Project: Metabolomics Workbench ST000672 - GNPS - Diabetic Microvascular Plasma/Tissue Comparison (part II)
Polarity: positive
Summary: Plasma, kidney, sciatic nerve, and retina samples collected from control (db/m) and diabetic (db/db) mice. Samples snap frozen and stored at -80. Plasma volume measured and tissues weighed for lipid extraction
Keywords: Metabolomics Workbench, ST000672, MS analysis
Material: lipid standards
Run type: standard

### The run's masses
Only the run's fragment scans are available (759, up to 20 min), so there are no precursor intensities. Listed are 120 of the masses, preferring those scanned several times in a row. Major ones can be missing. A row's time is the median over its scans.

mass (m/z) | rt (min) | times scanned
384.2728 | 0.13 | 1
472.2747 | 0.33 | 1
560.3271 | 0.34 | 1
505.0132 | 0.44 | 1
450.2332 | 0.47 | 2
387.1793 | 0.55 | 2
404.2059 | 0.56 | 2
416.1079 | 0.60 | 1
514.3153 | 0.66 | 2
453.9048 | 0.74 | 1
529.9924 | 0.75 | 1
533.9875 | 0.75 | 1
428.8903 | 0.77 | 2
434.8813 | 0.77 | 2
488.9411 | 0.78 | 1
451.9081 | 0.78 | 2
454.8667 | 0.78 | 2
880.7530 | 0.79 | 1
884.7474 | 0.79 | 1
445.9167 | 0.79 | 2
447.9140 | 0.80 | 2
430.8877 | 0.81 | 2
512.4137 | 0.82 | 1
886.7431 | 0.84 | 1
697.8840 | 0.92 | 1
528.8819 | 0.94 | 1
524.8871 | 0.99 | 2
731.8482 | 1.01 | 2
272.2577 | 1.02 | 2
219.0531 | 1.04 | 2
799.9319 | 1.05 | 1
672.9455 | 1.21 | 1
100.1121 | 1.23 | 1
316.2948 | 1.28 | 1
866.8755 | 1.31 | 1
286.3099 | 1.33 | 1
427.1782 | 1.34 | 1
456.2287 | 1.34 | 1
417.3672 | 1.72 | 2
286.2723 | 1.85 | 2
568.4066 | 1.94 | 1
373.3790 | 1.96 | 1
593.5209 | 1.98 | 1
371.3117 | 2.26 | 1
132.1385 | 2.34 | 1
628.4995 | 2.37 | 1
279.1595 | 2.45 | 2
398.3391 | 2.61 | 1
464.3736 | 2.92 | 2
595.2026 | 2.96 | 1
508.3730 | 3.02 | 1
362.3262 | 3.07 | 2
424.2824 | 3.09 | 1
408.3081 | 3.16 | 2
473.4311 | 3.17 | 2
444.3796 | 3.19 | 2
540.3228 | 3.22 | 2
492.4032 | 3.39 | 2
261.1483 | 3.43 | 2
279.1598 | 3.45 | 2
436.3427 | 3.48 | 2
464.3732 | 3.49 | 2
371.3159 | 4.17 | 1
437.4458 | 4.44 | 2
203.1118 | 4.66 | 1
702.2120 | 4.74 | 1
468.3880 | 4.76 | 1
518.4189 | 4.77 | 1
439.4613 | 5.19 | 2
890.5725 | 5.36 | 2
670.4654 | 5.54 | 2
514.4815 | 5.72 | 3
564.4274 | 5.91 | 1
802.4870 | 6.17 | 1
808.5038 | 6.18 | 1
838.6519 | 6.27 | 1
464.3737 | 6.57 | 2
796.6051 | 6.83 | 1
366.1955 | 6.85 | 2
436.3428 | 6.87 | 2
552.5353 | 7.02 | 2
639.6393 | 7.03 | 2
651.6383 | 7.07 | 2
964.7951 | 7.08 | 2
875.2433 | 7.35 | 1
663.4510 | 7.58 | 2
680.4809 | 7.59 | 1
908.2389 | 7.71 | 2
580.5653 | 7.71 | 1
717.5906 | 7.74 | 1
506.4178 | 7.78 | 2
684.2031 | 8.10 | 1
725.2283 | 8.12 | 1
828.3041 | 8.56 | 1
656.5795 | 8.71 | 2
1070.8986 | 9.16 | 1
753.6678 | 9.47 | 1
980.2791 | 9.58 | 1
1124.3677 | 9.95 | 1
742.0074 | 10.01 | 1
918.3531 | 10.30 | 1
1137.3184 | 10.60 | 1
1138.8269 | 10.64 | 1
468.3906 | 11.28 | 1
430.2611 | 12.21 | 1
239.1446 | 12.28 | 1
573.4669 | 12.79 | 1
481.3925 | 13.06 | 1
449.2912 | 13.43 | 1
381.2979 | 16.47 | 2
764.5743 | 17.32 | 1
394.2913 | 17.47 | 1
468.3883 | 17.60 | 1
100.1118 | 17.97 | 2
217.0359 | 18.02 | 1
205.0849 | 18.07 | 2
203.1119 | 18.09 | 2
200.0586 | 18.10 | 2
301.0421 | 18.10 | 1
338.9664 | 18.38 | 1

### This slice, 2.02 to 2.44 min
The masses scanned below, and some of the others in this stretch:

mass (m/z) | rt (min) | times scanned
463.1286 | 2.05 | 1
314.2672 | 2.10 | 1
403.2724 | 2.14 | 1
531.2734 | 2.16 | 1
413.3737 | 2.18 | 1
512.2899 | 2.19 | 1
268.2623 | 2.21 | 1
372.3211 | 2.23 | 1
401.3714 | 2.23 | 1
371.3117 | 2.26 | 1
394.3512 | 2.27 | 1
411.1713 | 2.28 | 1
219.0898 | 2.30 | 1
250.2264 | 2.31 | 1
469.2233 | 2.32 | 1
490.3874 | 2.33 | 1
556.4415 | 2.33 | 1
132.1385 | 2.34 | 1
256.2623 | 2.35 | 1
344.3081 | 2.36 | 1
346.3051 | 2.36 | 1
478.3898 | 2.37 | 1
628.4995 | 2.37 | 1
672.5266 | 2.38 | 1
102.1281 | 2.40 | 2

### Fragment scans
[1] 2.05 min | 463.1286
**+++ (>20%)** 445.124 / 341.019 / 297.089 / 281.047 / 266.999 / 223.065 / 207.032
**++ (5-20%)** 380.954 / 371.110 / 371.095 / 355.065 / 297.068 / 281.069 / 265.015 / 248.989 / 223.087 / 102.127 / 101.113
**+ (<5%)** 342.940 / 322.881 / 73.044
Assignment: Reads as siloxane background ion.

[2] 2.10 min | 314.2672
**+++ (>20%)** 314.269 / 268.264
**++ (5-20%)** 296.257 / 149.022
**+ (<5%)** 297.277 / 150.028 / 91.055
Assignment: C18H36NO3+; most likely C18H35NO3 as [M+H]+. No structure assigned.
Fragment ions: 91.055 C7H7+; 268.264 C17H34NO+ loss of CH2O2; 296.257 C18H34NO2+ loss of H2O; 314.269 precursor

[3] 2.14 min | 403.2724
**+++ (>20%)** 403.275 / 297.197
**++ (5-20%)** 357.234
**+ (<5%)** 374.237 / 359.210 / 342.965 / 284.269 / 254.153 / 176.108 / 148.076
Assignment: C27H35N2O+; most likely C27H34N2O as [M+H]+. No structure assigned.
Fragment ions: 148.076 C9H10NO+; 176.108 C11H14NO+; 254.153 C17H20NO+; 297.197 C19H25N2O+; 357.234 C25H29N2+ loss of C2H6O; 359.210 C24H27N2O+ loss of C3H8; 403.275 precursor
Ranked candidates for C27H34N2O [M+H]+: bis[4-(diethylamino)phenyl]-phenylmethanol, CCN(CC)c1ccc(C(O)(c2ccccc2)c2ccc(N(CC)CC)cc2)cc1: 45%; CCOC(c1ccccc1)(c1ccc(N(C)C)cc1)c1ccc(N(CC)CC)cc1 (in silico): 4%; other: 51%

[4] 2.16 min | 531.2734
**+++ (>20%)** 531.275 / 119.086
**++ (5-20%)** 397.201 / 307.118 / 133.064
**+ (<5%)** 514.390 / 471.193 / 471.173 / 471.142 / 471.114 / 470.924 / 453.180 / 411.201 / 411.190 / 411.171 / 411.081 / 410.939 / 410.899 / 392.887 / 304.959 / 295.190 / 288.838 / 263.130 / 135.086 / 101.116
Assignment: Ion formula probably C33H39O6+. Another ion of the same compound would help confirm this.
Fragment ions: 119.086 C9H11+; 133.064 C9H9O+; 263.130 C15H19O4+; 295.190 C17H27O4+; 307.118 C16H19O6+; 397.201 C24H29O5+; 531.275 precursor

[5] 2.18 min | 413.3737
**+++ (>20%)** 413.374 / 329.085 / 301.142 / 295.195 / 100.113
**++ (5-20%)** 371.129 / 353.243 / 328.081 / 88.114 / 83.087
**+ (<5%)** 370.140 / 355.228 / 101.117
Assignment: By mass alone: 100.113 C6H14N+, 88.114 C5H14N+, 83.087 C6H11+.

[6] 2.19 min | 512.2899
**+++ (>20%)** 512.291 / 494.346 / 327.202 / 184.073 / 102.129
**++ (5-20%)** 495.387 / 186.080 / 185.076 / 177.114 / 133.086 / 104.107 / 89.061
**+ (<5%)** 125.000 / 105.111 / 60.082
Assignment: By mass alone: 104.107 C5H14NO+, 102.129 C6H16N+, 89.061 C4H9O2+.

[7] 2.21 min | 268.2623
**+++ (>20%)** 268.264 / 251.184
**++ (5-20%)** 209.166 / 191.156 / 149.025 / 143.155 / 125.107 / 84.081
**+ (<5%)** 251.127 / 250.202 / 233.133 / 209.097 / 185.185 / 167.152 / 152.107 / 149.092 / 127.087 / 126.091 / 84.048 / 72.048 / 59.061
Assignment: By mass alone: 84.081 C5H10N+, 59.061 C2H7N2+.

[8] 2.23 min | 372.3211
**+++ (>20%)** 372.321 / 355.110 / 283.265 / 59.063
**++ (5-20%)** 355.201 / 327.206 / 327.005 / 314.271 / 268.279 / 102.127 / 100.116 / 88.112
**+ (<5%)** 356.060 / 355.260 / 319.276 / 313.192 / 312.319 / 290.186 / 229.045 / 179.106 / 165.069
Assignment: By mass alone: 102.127 C6H16N+, 88.112 C5H14N+.

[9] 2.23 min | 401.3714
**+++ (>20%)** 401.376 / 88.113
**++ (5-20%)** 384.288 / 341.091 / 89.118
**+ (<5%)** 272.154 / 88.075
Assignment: By mass alone: 88.113 C5H14N+. Tentative formulas, best first: C23H49N2O3+, score 0.19.

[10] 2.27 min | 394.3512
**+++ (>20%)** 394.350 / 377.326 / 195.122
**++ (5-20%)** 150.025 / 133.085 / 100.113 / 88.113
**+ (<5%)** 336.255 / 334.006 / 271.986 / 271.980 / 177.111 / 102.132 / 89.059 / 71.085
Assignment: C21H48NO5+; most likely C21H44O5 as [M+NH4]+. No structure assigned.
Fragment ions: 195.122 C8H19O5+; 377.326 C21H45O5+ loss of NH3; 394.350 precursor
Ranked candidates for C21H44O5 [M+NH4]+: 2-[2-[2-(2-tridecoxyethoxy)ethoxy]ethoxy]ethanol, CCCCCCCCCCCCCOCCOCCOCCOCCO: 13%; 2-[2-[2-[2-(11-methyldodecoxy)ethoxy]ethoxy]ethoxy]ethanol, CC(C)CCCCCCCCCCOCCOCCOCCOCCO: 3%; other: 84%

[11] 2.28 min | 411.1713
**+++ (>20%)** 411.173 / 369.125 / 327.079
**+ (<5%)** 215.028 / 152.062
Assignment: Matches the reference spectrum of Bis(2-isopropylphenyl) phenyl phosphate. Formula C24H27O4P, ion [M+H]+, structure CC(C)c1ccccc1OP(=O)(Oc1ccccc1)Oc1ccccc1C(C)C.
Fragment ions: 327.079 C18H16O4P+ loss of C6H12; 369.125 C21H22O4P+ loss of C3H6; 411.173 precursor

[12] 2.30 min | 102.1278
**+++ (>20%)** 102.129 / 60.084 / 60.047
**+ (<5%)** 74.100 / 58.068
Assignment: Ion formula probably C6H16N+.

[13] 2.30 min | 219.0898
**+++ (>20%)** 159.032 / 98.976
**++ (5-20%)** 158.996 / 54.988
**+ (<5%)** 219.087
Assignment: Reads as metal adduct ion.

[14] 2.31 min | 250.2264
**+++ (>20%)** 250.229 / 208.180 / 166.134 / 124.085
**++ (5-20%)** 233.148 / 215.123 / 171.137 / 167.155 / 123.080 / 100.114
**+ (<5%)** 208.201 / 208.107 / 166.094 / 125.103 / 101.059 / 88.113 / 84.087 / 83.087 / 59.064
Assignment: Neutral losses: C3H6 to 208.180. By mass alone: 167.155 C10H19N2+, 100.114 C6H14N+, 88.113 C5H14N+.

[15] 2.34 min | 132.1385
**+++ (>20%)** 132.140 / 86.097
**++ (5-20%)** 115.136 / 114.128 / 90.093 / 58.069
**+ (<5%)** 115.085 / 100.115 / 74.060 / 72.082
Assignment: C7H18NO+; most likely C7H17NO as [M+H]+. No structure assigned. Class: Organonitrogen compounds.
Fragment ions: 72.082 C4H10N+ loss of C3H8O; 86.097 C5H12N+ loss of C2H6O; 114.128 C7H16N+ loss of H2O; 132.140 precursor

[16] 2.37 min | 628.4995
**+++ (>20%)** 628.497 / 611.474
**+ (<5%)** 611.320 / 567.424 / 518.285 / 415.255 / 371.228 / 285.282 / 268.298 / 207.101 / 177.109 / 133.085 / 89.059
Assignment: C32H70NO10+; most likely C32H66O10 as [M+NH4]+. No structure assigned.
Fragment ions: 89.059 C4H9O2+; 133.085 C6H13O3+; 207.101 C12H15O3+; 268.298 C18H38N+; 285.282 C18H37O2+; 371.228 C16H35O9+; 415.255 C18H39O10+; 611.474 C32H67O10+ loss of NH3; 628.497 precursor
Ranked candidates for C32H66O10 [M+NH4]+: CCCCCCCCCCCCCCOCCOCCOCCOCCOCCOCCOCCOCCOCCO: 46%; other: 54%

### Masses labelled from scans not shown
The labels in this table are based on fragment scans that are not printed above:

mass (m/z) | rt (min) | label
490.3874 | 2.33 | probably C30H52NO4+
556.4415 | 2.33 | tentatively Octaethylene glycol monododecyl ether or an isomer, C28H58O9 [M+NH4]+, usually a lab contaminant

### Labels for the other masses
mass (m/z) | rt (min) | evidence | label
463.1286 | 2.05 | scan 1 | probably a siloxane background ion
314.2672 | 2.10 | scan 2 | probably C18H35NO3 [M+H]+
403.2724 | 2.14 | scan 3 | probably C27H34N2O [M+H]+
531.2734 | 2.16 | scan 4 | tentatively C33H39O6+
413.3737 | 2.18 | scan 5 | no label
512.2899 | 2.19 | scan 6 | no label
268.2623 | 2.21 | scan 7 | no label
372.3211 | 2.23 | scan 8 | no label
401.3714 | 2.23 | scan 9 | no label
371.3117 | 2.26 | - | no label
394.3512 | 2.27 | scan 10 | probably C21H44O5 [M+NH4]+
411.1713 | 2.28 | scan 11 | putatively Bis(2-isopropylphenyl) phenyl phosphate, C24H27O4P [M+H]+, usually a lab contaminant
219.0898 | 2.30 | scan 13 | probably a metal adduct ion
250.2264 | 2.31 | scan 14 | no label
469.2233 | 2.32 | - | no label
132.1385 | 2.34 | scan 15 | probably C7H17NO [M+H]+
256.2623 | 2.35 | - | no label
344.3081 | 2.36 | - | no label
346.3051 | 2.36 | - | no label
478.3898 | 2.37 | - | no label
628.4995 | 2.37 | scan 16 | probably C32H66O10 [M+NH4]+
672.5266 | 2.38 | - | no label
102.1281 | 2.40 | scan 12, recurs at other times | tentatively C6H16N+ (perhaps background, or a peak's tail)